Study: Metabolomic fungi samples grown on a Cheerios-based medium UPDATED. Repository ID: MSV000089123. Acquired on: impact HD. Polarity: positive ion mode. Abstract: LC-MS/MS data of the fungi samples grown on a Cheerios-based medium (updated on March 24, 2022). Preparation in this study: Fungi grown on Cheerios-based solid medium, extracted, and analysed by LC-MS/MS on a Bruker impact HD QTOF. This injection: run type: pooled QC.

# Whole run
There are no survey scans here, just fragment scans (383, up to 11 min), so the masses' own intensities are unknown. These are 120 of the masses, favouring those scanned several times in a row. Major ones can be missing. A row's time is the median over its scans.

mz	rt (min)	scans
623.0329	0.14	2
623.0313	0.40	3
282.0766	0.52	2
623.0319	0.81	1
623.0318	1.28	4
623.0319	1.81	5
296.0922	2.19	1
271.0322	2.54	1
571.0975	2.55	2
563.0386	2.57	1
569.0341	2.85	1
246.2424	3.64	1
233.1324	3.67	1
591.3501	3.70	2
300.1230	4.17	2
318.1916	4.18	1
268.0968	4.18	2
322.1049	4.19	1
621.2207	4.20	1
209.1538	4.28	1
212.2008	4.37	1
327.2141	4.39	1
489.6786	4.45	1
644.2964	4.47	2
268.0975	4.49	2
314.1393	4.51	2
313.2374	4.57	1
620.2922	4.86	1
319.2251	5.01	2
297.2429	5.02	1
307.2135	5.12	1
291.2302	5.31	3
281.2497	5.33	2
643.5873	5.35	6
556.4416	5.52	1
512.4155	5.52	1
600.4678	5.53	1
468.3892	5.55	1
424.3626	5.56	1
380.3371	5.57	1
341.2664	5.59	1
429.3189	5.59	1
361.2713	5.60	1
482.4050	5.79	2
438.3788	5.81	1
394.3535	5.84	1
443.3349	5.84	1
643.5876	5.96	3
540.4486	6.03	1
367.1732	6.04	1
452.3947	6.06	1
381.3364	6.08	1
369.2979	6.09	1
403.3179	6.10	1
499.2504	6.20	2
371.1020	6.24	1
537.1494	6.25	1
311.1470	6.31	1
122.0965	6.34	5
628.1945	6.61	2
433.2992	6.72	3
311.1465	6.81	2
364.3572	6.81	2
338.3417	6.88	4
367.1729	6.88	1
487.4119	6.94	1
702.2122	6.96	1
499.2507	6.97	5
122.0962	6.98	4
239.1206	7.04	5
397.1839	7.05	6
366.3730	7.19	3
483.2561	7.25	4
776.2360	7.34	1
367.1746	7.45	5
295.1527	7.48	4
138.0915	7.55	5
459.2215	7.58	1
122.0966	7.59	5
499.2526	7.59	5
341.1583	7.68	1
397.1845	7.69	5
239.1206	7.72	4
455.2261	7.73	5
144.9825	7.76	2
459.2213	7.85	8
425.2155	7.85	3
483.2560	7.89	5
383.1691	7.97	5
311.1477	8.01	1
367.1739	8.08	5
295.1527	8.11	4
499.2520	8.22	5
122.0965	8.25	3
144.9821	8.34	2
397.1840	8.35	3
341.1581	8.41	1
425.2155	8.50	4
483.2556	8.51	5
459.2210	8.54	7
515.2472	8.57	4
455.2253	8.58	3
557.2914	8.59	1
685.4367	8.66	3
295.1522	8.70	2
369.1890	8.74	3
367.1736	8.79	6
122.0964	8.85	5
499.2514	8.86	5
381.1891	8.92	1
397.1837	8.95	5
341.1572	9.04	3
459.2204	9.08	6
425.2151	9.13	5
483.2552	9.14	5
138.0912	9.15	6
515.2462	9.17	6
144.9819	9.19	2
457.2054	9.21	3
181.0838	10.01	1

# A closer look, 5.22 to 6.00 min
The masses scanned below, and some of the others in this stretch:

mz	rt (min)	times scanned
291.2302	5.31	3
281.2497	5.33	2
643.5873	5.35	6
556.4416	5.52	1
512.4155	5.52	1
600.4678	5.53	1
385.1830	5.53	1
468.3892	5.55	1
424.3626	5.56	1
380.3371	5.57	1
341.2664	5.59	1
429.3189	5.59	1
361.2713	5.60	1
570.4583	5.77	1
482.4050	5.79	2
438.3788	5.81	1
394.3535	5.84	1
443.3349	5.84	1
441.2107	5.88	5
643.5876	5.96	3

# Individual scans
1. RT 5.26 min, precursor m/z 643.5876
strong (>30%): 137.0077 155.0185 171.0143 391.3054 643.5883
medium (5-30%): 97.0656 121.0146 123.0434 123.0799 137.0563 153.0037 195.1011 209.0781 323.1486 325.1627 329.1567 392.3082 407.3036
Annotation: By mass alone: 97.0656 C6H9O+. No confident formula. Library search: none.

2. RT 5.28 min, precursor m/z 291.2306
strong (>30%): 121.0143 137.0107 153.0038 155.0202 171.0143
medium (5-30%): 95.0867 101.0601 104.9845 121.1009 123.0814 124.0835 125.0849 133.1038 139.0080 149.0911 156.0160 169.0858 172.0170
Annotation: By mass alone: 121.1009 C9H13+, 101.0601 C5H9O2+. No confident formula. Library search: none.

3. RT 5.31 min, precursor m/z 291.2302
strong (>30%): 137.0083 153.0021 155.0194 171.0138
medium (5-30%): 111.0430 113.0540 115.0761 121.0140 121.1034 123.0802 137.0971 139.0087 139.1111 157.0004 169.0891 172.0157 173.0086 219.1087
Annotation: By mass alone: 115.0761 C6H11O2+. No confident formula. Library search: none.

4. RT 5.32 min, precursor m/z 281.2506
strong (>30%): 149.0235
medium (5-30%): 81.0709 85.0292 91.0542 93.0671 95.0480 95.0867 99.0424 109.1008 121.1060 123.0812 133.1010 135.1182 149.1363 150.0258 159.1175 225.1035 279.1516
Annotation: By mass alone: 81.0709 C6H9+. No confident formula. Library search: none.

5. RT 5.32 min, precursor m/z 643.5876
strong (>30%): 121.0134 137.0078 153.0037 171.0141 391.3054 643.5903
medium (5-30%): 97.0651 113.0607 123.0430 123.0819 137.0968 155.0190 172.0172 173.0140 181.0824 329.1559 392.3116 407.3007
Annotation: By mass alone: 137.0968 C9H13O+, 113.0607 C6H9O2+, 97.0651 C6H9O+. No confident formula. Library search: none.

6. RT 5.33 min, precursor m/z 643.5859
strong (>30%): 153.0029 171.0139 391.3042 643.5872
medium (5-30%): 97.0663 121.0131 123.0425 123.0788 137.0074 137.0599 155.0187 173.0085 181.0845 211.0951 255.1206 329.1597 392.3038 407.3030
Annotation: No confident formula. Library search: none.

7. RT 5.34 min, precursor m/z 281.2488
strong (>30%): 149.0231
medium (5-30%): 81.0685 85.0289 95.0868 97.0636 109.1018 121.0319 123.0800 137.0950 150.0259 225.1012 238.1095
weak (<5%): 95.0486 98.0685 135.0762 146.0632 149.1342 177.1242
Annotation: By mass alone: 109.1018 C8H13+, 85.0289 C4H5O2+. No confident formula. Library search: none.

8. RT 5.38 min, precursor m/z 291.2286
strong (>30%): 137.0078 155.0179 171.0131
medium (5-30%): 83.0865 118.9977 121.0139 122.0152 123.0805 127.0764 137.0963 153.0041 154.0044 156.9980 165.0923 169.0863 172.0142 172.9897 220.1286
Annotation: By mass alone: 83.0865 C6H11+. No confident formula. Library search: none.

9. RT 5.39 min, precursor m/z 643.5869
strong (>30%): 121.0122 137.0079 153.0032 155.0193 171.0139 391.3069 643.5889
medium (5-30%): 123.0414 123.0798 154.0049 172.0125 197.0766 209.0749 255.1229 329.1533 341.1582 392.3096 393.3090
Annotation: No confident formula. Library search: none.

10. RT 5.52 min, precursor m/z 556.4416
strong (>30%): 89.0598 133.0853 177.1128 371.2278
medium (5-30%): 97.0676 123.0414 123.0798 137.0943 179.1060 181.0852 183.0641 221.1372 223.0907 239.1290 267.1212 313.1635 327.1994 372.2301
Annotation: C28H62NO9+; most likely C28H58O9 as [M+NH4]+. No structure assigned. Estimated probability 0.89.
Possible structures for C28H58O9 [M+NH4]+ (probability):
Octaethylene glycol monododecyl ether, CCCCCCCCCCCCOCCOCCOCCOCCOCCOCCOCCOCCO, p=0.47
none of these, p=0.53
Peak assignments:
371.2278 C16H35O9+
327.1994 C14H31O8+
239.1290 C13H19O4+
221.1372 C10H21O5+
183.0641 C9H11O4+
179.1060 C11H15O2+
177.1128 C8H17O4+
133.0853 C6H13O3+
89.0598 C4H9O2+

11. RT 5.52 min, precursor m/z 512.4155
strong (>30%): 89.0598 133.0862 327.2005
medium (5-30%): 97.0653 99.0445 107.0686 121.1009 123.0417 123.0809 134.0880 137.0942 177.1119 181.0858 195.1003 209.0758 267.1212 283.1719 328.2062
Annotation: C26H58NO8+; most likely C26H54O8 as [M+NH4]+. No structure assigned. Estimated probability 0.75.
Possible structures for C26H54O8 [M+NH4]+ (probability):
Dodecylheptaglycol, CCCCCCCCCCCCOCCOCCOCCOCCOCCOCCOCCO, p=0.38
none of these, p=0.62
Peak assignments:
327.2005 C14H31O8+
177.1119 C8H17O4+
133.0862 C6H13O3+
121.1009 C9H13+
99.0445 C5H7O2+
97.0653 C6H9O+
89.0598 C4H9O2+

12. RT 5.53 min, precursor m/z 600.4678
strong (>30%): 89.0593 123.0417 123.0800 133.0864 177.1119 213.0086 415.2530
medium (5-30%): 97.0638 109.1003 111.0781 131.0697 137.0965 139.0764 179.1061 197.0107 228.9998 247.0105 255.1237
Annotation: Tentatively Polidocanol, CCCCCCCCCCCCOCCOCCOCCOCCOCCOCCOCCOCCOCCO or a related isomer (C30H62O10, [M+NH4]+). Estimated probability 0.68.
Peak assignments:
415.2530 C18H39O10+
179.1061 C11H15O2+
177.1119 C8H17O4+
137.0965 C9H13O+
133.0864 C6H13O3+
131.0697 C6H11O3+
109.1003 C8H13+
97.0638 C6H9O+
89.0593 C4H9O2+

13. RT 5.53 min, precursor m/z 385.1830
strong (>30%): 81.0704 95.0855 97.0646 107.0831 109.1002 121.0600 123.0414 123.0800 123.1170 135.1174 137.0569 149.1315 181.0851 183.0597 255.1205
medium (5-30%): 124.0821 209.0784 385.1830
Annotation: C19H29O8+; most likely C19H28O8 as [M+H]+. No structure assigned. This scan alone may not settle the call. Estimated probability 0.72.
Possible structures for C19H28O8 [M+H]+ (probability):
Artesunate, CC1CCC2C(C)C(OC(=O)CCC(=O)O)OC3OC4(C)CCC1C32OO4, p=0.19
CC1C(OC(=O)CCC(=O)O)OC2OC3(C)CCC4(OO3)C(C)CCC1C24, p=0.14
CC1CCC2C(C)C(C(=O)OCCC(=O)O)OC3OC4(C)CCC1C32OO4, p=0.13
none of these, p=0.54
Peak assignments:
385.1830 C19H29O8+ (precursor)
149.1315 C11H17+
135.1174 C10H15+
123.1170 C9H15+
109.1002 C8H13+
97.0646 C6H9O+
95.0855 C7H11+
81.0704 C6H9+

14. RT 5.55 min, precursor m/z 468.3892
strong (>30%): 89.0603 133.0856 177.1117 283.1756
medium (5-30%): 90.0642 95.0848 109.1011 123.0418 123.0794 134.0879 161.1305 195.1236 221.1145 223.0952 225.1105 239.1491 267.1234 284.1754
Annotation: C24H54NO7+; most likely C24H50O7 as [M+NH4]+. No structure assigned. Estimated probability 0.78.
Possible structures for C24H50O7 [M+NH4]+ (probability):
Hexaethylene glycol monododecyl ether, CCCCCCCCCCCCOCCOCCOCCOCCOCCOCCO, p=0.38
CCCCCCCCCCC(C)OCCOCCOCCOCCOCCOCCO (in silico), p=0.05
none of these, p=0.57
Peak assignments:
283.1756 C12H27O7+
239.1491 C10H23O6+
195.1236 C8H19O5+
109.1011 C8H13+
95.0848 C7H11+

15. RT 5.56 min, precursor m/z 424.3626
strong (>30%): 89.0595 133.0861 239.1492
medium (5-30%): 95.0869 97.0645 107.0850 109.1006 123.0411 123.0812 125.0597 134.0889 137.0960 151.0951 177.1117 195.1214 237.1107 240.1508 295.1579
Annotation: [M+NH4]+ of C22H46O6; probably Laureth-5, CCCCCCCCCCCCOCCOCCOCCOCCOCCO or a near isomer. Estimated probability 0.72.
Possible structures for C22H46O6 [M+NH4]+ (probability):
Laureth-5, CCCCCCCCCCCCOCCOCCOCCOCCOCCO, p=0.45
CCCCCCCCCCC(C)OCCOCCOCCOCCOCCO, p=0.17
CCCCCCCCCC(CC)OCCOCCOCCOCCOCCO, p=0.09
CCCCCCCC(CCCC)OCCOCCOCCOCCOCCO, p=0.04
none of these, p=0.25
Peak assignments:
239.1492 C10H23O6+
195.1214 C8H19O5+
151.0951 C6H15O4+
137.0960 C9H13O+
125.0597 C7H9O2+
109.1006 C8H13+
107.0850 C8H11+
97.0645 C6H9O+

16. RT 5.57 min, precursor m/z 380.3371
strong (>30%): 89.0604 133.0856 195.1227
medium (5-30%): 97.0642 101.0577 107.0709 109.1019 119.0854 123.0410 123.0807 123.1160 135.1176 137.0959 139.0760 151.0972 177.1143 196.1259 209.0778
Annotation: [M+NH4]+ of C20H42O5; probably 3,6,9,12-Tetraoxatetracosan-1-ol, CCCCCCCCCCCCOCCOCCOCCOCCO or a near isomer. Estimated probability 0.79.
Peak assignments:
195.1227 C8H19O5+
151.0972 C6H15O4+
139.0760 C8H11O2+
137.0959 C9H13O+
135.1176 C10H15+
123.1160 C9H15+
119.0854 C9H11+
109.1019 C8H13+
107.0709 C4H11O3+
97.0642 C6H9O+

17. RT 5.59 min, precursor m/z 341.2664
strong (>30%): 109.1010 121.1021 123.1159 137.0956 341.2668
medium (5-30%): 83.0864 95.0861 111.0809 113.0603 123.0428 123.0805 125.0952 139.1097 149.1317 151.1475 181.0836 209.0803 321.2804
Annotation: Best ion formula, uncertain: C20H37O4+. This scan alone may not settle the call. Estimated probability 0.72.
Peak assignments:
341.2668 C20H37O4+ (precursor)
151.1475 C11H19+
149.1317 C11H17+
137.0956 C9H13O+
125.0952 C8H13O+
123.1159 C9H15+
121.1021 C9H13+
113.0603 C6H9O2+
111.0809 C7H11O+
109.1010 C8H13+
95.0861 C7H11+
83.0864 C6H11+

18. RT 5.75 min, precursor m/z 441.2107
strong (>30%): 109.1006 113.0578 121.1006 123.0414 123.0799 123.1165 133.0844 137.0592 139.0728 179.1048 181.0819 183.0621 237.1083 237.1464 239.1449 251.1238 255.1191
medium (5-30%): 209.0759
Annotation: Best ion formula, uncertain: C22H33O9+. This scan alone may not settle the call. Much of the strong signal is not assigned to this ion.

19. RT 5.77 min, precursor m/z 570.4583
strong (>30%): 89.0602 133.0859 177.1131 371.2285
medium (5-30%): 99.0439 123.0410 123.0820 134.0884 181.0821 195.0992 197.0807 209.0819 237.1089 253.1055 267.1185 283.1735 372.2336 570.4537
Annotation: By mass alone: 89.0602 C4H9O2+. Commonly read as 89.0602 (polyethylene glycol unit), though other structures fit. No confident formula. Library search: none.

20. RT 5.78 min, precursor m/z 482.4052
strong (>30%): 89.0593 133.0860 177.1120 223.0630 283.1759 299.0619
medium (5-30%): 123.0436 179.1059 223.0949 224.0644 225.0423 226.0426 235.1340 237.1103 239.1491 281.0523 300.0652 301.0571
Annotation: By mass alone: 89.0593 C4H9O2+. Commonly read as 89.0593 (polyethylene glycol unit), though other structures fit. No confident formula. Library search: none.

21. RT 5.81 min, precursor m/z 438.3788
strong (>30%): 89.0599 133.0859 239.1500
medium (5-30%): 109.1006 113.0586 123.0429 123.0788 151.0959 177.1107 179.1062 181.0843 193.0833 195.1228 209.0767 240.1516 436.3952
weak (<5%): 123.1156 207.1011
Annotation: C23H52NO6+; most likely C23H48O6 as [M+NH4]+. No structure assigned. Estimated probability 0.86.
Possible structures for C23H48O6 [M+NH4]+ (probability):
2-[2-[2-[2-(2-tridecoxyethoxy)ethoxy]ethoxy]ethoxy]ethanol, CCCCCCCCCCCCCOCCOCCOCCOCCOCCO, p=0.13
CCCCCCCCCCCC(C)OCCOCCOCCOCCOCCO (in silico), p=0.08
CCCCCCCC(CCCCC)OCCOCCOCCOCCOCCO, p=0.03
none of these, p=0.76
Peak assignments:
239.1500 C10H23O6+
195.1228 C8H19O5+
179.1062 C11H15O2+
151.0959 C6H15O4+
123.1156 C9H15+
113.0586 C6H9O2+
109.1006 C8H13+

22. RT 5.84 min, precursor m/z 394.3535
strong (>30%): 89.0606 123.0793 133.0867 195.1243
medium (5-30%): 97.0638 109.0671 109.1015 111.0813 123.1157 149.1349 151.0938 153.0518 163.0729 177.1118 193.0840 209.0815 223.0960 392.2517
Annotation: By mass alone: 111.0813 C7H11O+, 109.1015 C8H13+, 89.0606 C4H9O2+. Commonly read as 89.0606 (polyethylene glycol unit), though other structures fit. No confident formula. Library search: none.

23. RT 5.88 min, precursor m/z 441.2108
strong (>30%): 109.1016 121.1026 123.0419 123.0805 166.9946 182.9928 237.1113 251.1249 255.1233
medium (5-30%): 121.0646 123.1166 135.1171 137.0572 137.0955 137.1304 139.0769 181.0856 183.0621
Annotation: Best ion formula, uncertain: C22H33O9+. This scan alone may not settle the call. Estimated probability 0.76.
Peak assignments:
137.0955 C9H13O+
135.1171 C10H15+
123.1166 C9H15+
109.1016 C8H13+

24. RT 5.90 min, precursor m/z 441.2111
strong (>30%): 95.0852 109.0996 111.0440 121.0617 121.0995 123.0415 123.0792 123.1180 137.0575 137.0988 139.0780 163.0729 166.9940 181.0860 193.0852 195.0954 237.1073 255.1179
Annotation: Best ion formula, uncertain: C22H33O9+. This scan alone may not settle the call. Much of the strong signal is not assigned to this ion.

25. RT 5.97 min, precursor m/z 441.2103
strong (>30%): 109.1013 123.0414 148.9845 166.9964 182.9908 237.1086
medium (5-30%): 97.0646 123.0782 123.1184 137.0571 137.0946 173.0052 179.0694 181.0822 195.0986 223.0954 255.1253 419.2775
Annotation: C20H34NaO9+; most likely C20H34O9 as [M+Na]+. No structure assigned. This scan alone may not settle the call. Estimated probability 0.73.
Peak assignments:
223.0954 C12H15O4+
173.0052 C4H6NaO6+
109.1013 C8H13+
97.0646 C6H9O+

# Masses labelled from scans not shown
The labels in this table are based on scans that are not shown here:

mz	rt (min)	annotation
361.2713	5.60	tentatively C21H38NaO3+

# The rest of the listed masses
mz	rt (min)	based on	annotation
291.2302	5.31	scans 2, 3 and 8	no label
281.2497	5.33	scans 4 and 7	no label
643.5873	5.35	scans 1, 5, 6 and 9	no label
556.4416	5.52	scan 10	probably C28H58O9 [M+NH4]+, in a PEG-type series, so probably a contaminant
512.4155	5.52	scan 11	probably C26H54O8 [M+NH4]+, in a PEG-type series, so probably a contaminant
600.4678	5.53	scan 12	tentatively Polidocanol or an isomer, C30H62O10 [M+NH4]+, usually a lab contaminant
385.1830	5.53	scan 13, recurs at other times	probably C19H28O8 [M+H]+ (perhaps background, or a peak's tail)
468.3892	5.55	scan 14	probably C24H50O7 [M+NH4]+, in a PEG-type series, so probably a contaminant
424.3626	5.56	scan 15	likely Laureth-5 or an isomer, C22H46O6 [M+NH4]+, usually a lab contaminant
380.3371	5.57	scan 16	likely 3,6,9,12-Tetraoxatetracosan-1-ol or an isomer, C20H42O5 [M+NH4]+, usually a lab contaminant
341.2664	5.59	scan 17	tentatively C20H37O4+
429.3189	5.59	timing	probably [M+Na]+ of the molecule that gives 424.3626 (likely Laureth-5 or an isomer), usually a lab contaminant
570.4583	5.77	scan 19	no label
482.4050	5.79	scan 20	no label
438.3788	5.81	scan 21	probably C23H48O6 [M+NH4]+
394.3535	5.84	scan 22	no label
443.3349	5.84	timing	probably [M+Na]+ of the molecule that gives 438.3788 (C23H48O6)
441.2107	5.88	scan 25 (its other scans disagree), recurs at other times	probably C20H34O9 [M+Na]+ (perhaps background, or a peak's tail)
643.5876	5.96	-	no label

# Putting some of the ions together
- At 5.56 min, 2 masses probably come from one molecule, likely Laureth-5 or an isomer (C22H46O6), usually a lab contaminant: 424.3626 [M+NH4]+ and 429.3189 [M+Na]+.
- At 5.81 min, 2 masses probably come from one molecule, C23H48O6: 438.3788 [M+NH4]+ and 443.3349 [M+Na]+.